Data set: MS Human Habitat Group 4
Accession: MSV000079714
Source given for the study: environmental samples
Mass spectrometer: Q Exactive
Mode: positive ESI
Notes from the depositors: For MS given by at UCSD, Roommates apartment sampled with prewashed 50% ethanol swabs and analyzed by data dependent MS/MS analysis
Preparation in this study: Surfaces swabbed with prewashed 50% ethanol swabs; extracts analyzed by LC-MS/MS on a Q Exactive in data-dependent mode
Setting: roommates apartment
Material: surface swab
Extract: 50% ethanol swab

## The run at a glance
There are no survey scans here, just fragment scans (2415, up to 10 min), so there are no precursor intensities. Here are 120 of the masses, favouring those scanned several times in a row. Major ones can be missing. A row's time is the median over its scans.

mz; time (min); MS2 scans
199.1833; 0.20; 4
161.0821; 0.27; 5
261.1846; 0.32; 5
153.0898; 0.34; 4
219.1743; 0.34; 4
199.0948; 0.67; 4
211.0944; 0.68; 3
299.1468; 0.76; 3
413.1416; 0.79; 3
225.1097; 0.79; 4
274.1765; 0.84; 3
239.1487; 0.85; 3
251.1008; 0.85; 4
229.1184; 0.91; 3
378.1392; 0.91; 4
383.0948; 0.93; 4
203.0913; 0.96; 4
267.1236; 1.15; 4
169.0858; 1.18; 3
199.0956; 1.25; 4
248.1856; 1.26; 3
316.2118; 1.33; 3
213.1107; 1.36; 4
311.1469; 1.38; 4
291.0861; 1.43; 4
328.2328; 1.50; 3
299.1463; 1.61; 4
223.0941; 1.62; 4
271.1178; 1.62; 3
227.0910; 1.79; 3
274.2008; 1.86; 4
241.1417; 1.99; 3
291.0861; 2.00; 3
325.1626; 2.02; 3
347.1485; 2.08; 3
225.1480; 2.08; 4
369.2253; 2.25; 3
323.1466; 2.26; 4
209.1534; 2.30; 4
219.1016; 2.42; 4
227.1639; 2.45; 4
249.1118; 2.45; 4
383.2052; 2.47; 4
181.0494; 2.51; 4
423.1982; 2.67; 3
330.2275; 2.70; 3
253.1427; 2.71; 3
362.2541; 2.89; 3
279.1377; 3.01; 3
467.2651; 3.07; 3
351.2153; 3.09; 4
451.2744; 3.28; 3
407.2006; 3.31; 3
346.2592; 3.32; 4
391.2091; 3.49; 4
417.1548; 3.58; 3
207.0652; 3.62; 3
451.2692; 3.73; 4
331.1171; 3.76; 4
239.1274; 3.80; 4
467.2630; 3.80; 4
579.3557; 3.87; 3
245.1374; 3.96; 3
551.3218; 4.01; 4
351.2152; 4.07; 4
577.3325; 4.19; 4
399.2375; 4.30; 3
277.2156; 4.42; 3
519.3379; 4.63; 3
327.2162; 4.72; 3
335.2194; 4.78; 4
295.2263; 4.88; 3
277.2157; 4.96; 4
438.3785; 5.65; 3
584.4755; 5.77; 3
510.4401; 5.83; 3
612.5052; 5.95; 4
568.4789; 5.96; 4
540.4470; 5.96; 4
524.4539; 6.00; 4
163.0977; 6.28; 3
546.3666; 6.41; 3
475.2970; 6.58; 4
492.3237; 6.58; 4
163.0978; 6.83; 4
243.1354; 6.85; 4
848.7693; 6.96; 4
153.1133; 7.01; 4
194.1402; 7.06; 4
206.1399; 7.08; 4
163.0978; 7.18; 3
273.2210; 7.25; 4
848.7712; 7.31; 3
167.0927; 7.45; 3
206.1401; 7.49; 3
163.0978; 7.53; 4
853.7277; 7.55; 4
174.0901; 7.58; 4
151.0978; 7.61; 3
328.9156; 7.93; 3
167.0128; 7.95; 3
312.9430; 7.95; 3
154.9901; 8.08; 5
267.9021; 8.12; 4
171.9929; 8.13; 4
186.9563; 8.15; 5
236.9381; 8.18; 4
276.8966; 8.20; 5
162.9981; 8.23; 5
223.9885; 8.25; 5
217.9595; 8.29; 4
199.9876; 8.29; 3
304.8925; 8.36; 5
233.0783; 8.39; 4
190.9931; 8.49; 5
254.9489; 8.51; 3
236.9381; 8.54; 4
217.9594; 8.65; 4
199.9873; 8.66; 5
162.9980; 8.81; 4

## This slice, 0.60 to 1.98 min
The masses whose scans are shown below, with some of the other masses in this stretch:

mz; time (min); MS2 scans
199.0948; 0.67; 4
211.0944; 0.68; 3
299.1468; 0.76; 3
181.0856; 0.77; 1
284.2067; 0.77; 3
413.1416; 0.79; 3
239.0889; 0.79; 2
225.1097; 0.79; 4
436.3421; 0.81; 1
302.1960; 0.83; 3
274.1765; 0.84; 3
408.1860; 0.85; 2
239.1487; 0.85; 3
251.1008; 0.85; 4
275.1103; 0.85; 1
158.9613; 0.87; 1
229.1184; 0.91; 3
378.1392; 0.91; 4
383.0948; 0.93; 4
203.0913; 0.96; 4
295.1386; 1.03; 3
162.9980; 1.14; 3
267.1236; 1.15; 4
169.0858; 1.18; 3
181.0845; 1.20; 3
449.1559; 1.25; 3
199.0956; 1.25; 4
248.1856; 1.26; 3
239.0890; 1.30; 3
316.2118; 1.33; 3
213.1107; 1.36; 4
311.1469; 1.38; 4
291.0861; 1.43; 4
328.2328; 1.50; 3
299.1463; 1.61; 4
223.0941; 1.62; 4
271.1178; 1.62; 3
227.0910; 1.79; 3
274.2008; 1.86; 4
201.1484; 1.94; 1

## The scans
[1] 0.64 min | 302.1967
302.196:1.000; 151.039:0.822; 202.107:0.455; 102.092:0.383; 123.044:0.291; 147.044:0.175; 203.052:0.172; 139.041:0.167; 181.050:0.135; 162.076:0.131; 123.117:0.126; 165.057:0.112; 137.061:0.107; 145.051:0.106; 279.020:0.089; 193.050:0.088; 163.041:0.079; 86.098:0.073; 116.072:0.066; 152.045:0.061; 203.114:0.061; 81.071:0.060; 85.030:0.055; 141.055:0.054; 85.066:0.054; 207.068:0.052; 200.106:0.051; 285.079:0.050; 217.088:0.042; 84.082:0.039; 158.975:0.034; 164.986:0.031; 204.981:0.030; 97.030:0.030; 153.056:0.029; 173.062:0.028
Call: Tentatively CC1(C)CC(OC(=O)CCC(=O)O)CC(C)(C)N1CCO (C15H27NO5, [M+H]+). A better scan would help confirm this. (p = 0.52).
Peak formulas, by exact mass:
  302.196: C15H28NO5+ (precursor)
  202.107: C9H16NO4+
  162.076: C6H12NO4+
  151.039: C8H7O3+
  147.044: C9H7O2+
  145.051: C9H7NO+•
  141.055: C7H9O3+
  123.117: C9H15+
  123.044: C7H7O2+
  102.092: C5H12NO+
  84.082: C5H10N+
Ranked candidates for C15H27NO5 [M+H]+:
  CC1(C)CC(OC(=O)CCC(=O)O)CC(C)(C)N1CCO: 0.52
  none of these: 0.48

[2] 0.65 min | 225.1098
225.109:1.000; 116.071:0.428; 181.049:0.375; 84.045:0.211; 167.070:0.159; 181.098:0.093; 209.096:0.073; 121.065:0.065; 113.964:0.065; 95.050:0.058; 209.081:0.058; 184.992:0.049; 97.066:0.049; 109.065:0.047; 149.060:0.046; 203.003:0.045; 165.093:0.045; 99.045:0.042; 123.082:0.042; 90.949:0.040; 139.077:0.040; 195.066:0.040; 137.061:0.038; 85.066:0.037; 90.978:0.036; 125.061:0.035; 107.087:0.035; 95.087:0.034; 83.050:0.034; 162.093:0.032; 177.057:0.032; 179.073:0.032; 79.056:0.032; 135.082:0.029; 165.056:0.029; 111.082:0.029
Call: Likely formula C10H18O4 ([M+Na]+, ion C10H18NaO4+).

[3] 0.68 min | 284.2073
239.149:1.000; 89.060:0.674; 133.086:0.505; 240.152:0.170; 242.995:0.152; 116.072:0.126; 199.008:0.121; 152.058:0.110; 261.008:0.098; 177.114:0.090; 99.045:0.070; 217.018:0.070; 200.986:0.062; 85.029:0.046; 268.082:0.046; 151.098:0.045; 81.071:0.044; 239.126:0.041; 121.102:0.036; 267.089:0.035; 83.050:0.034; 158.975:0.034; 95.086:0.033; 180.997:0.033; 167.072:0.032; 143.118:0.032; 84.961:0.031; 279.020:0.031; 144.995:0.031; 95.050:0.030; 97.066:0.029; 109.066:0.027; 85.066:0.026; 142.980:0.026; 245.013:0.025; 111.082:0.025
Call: Likely formula C12H26O6 ([M+NH4]+, ion C12H30NO6+). A better scan would help confirm this. (p = 0.70).
Peak formulas, by exact mass:
  239.149: C10H23O6+ loss of C2H7N
  133.086: C6H13O3+
  89.060: C4H9O2+
  85.029: C4H5O2+

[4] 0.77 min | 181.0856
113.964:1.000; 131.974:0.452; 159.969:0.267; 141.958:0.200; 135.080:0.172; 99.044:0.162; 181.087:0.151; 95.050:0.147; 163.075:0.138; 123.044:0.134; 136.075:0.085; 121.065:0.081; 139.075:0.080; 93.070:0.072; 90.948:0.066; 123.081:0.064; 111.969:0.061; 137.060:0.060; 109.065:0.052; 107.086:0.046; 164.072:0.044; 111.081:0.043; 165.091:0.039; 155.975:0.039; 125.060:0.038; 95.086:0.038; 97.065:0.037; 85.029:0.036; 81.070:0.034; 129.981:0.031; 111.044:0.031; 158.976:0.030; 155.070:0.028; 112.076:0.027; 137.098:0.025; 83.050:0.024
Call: Best ion formula, uncertain: C10H13O3+. Much of the strong signal is not assigned to this ion.

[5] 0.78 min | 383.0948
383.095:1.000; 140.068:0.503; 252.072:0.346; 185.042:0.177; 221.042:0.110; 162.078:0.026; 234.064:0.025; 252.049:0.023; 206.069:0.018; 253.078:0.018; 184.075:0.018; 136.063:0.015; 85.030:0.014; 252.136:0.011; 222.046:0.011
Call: Best ion formula, uncertain: C15H20NaO10+.

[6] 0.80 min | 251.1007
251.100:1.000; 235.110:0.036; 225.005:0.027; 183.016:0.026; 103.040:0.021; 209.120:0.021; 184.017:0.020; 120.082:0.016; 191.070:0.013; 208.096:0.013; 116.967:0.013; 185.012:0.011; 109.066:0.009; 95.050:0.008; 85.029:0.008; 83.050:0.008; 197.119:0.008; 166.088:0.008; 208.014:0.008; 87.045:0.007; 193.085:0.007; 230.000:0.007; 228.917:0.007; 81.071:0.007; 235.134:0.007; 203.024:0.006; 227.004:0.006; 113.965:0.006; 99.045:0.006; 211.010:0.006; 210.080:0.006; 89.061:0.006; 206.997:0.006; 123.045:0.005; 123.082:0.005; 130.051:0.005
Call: Best ion formula, uncertain: C10H16N2NaO4+. This ion alone may not settle the call.

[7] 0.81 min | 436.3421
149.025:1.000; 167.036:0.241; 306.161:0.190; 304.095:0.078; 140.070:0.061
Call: Likely formula C26H42O4 ([M+NH4]+, ion C26H46NO4+).

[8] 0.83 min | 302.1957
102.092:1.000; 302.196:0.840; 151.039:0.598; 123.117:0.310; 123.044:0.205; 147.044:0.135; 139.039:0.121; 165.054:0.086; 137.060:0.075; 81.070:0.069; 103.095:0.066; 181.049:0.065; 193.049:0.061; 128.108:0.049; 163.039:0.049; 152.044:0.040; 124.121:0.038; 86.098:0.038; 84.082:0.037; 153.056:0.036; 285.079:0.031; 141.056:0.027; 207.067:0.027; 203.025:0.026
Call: [M+H]+ of C15H27NO5, probably CC1(C)CC(OC(=O)CCC(=O)O)CC(C)(C)N1CCO. (p = 0.71).
Peak formulas, by exact mass:
  302.196: C15H28NO5+ (precursor)
  165.054: C9H9O3+
  163.039: C9H7O3+
  151.039: C8H7O3+
  147.044: C9H7O2+
  139.039: C7H7O3+
  137.060: C8H9O2+
  123.117: C9H15+
  123.044: C7H7O2+
  102.092: C5H12NO+
  81.070: C6H9+
Ranked candidates for C15H27NO5 [M+H]+:
  CC1(C)CC(OC(=O)CCC(=O)O)CC(C)(C)N1CCO: 0.71
  none of these: 0.29

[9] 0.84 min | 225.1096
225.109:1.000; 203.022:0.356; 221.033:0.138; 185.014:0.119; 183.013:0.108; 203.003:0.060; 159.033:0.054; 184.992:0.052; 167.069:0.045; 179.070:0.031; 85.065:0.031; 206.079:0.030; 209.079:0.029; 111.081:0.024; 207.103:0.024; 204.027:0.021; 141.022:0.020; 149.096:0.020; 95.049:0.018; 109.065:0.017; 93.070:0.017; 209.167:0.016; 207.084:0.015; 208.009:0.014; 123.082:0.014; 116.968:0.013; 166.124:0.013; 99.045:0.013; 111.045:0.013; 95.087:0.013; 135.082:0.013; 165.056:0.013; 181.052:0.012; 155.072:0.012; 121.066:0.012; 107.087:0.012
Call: Likely formula C10H18O4 ([M+Na]+, ion C10H18NaO4+).

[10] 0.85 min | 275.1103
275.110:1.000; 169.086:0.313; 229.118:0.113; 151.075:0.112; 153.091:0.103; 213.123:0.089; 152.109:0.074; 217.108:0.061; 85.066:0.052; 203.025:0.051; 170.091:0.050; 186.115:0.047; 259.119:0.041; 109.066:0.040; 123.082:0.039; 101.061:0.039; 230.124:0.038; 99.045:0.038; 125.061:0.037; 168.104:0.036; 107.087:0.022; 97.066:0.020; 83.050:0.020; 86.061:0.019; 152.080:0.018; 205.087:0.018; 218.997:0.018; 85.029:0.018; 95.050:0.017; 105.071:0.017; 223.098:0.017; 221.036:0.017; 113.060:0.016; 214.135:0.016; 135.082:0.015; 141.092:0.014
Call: Best ion formula, uncertain: C10H20NaO7+. A better scan would help confirm this.

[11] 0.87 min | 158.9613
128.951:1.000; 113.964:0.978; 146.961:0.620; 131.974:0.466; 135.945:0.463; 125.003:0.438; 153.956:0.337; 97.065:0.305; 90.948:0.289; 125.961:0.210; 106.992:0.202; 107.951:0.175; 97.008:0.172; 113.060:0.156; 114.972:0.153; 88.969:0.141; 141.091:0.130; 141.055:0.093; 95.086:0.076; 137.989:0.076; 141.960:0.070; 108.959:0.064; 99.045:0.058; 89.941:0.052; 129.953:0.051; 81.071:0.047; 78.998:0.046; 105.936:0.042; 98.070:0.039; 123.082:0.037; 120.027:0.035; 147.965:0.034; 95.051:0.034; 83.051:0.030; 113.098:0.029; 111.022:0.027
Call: Reads as salt cluster ion. (p = 0.80)

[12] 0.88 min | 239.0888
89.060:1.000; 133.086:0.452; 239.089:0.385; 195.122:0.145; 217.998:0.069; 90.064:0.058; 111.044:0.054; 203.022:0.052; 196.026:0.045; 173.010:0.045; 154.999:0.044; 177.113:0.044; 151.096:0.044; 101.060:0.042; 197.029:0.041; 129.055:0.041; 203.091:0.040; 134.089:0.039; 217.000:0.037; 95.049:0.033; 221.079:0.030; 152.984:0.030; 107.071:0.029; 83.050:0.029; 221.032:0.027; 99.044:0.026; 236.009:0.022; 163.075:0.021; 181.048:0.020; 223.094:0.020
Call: Best ion formula, uncertain: C10H16NaO5+. This ion alone may not settle the call. (p = 0.55).
Peak formulas, by exact mass:
  239.089: C10H16NaO5+ (precursor)
  151.096: C6H15O4+ loss of C4HNaO
  133.086: C6H13O3+
  129.055: C6H9O3+
  111.044: C6H7O2+
  101.060: C5H9O2+
  89.060: C4H9O2+

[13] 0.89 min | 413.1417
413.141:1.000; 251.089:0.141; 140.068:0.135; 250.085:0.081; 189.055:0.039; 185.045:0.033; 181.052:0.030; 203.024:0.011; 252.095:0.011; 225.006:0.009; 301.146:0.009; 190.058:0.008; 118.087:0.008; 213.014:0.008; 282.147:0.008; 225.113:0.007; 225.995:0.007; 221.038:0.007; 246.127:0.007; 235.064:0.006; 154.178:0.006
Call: The ion is C17H26NaO10+. A better scan would help confirm this.

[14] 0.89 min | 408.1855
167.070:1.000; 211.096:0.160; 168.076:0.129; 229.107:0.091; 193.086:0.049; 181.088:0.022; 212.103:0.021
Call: Tentatively COc1cc(CC(O)CO)cc(OC)c1OC1OC(CO)C(O)C(O)C1O or a related isomer (C17H26O10, [M+NH4]+). (p = 0.53).
Peak formulas, by exact mass:
  229.107: C11H17O5+
  211.096: C11H15O4+
  193.086: C11H13O3+
  167.070: C9H11O3+

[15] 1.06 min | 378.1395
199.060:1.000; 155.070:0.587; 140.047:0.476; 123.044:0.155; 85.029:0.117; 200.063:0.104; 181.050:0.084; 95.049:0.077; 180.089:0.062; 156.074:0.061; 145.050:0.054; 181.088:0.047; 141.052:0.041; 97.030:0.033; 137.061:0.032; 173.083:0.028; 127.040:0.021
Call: Glucosyringic acid, COc1cc(C(=O)O)cc(OC)c1OC1OC(CO)C(O)C(O)C1O or a close isomer (C15H20O10, [M+NH4]+). (p = 0.94).
Peak formulas, by exact mass:
  199.060: C9H11O5+
  181.050: C9H9O4+
  155.070: C8H11O3+
  145.050: C6H9O4+
  140.047: C7H8O3+•
  123.044: C7H7O2+
  95.049: C6H7O+
  85.029: C4H5O2+
Ranked candidates for C15H20O10 [M+NH4]+:
  Glucosyringic acid, COc1cc(C(=O)O)cc(OC)c1OC1OC(CO)C(O)C(O)C1O: 0.40
  Benzoic acid + 1O, 2MeO, O-Hex, COc1cc(C(=O)OC2OC(CO)C(O)C(O)C2O)cc(OC)c1O: 0.12
  none of these: 0.48

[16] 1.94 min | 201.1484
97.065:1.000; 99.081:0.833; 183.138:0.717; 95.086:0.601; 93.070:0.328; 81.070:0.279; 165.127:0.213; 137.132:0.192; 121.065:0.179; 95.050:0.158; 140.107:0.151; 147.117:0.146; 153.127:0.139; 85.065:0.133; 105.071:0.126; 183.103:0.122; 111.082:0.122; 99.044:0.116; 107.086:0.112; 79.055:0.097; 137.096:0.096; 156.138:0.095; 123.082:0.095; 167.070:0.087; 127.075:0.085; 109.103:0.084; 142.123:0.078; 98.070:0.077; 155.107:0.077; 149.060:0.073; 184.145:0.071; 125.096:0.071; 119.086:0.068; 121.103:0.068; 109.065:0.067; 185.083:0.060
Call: The ion is C11H21O3+. (p = 1.00).
Peak formulas, by exact mass:
  183.138: C11H19O2+ loss of H2O
  165.127: C11H17O+ loss of 2 H2O
  155.107: C9H15O2+ loss of C2H6O
  153.127: C10H17O+ loss of CH4O2
  147.117: C11H15+ loss of 3 H2O
  137.132: C10H17+ loss of CH2O2 + H2O
  137.096: C9H13O+
  127.075: C7H11O2+ loss of C4H10O
  121.065: C8H9O+
  119.086: C9H11+
  109.065: C7H9O+
  107.086: C8H11+
  99.081: C6H11O+
  99.044: C5H7O2+
  97.065: C6H9O+
  95.086: C7H11+
  95.050: C6H7O+
  93.070: C7H9+
  85.065: C5H9O+
  81.070: C6H9+
  79.055: C6H7+

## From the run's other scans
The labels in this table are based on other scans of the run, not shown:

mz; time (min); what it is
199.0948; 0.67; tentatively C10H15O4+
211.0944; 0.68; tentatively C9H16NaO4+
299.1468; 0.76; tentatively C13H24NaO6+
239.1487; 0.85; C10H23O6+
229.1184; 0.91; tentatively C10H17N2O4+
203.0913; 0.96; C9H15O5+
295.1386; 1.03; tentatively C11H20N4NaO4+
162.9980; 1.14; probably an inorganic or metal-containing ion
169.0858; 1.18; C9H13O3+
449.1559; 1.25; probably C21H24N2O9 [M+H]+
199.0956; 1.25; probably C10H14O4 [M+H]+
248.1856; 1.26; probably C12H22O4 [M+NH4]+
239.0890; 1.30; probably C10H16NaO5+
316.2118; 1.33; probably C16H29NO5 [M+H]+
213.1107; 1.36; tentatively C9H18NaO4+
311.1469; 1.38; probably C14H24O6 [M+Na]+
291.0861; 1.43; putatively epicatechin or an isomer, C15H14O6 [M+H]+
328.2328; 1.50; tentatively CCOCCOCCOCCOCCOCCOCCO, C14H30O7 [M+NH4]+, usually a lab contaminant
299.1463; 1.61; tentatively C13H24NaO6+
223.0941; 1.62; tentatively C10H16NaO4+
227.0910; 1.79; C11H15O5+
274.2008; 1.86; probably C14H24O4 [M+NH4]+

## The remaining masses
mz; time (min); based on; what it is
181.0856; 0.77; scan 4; tentatively C10H13O3+ (the spectrum may be mixed)
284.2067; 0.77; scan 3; probably C12H26O6 [M+NH4]+
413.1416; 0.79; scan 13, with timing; probably [M+Na]+ of the molecule that gives 408.1860 (tentatively COc1cc(CC(O)CO)cc(OC)c1OC1OC(CO)C(O)C(O)C1O or an isomer)
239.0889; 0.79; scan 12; tentatively C10H16NaO5+
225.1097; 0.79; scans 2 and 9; probably C10H18O4 [M+Na]+
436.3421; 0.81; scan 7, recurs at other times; probably C26H42O4 [M+NH4]+ (perhaps background, or a peak's tail)
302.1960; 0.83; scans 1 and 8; likely CC1(C)CC(OC(=O)CCC(=O)O)CC(C)(C)N1CCO, C15H27NO5 [M+H]+, usually a lab contaminant
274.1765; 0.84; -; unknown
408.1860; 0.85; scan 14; tentatively COc1cc(CC(O)CO)cc(OC)c1OC1OC(CO)C(O)C(O)C1O or an isomer, C17H26O10 [M+NH4]+
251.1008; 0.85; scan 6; tentatively C10H16N2NaO4+
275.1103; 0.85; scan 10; tentatively C10H20NaO7+
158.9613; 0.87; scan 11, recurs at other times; probably a salt cluster ion (perhaps background, or a peak's tail)
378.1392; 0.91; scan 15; Glucosyringic acid or an isomer, C15H20O10 [M+NH4]+
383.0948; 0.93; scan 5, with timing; probably [M+Na]+ of the molecule that gives 378.1392 (Glucosyringic acid or an isomer)
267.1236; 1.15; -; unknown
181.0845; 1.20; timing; probably [M+H-H2O]+ of the molecule that gives 199.0956 (C10H14O4)
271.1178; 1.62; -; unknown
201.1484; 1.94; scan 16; C11H21O3+

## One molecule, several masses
- At 0.85 min, 2 masses probably come from one molecule, tentatively COc1cc(CC(O)CO)cc(OC)c1OC1OC(CO)C(O)C(O)C1O or an isomer (C17H26O10): 408.1860 [M+NH4]+ and 413.1416 [M+Na]+.
- At 0.91 min, 2 masses probably come from one molecule, Glucosyringic acid or an isomer (C15H20O10): 378.1392 [M+NH4]+ and 383.0948 [M+Na]+.
- At 1.25 min, 2 masses probably come from one molecule, C10H14O4: 199.0956 [M+H]+ and 181.0845 [M+H-H2O]+.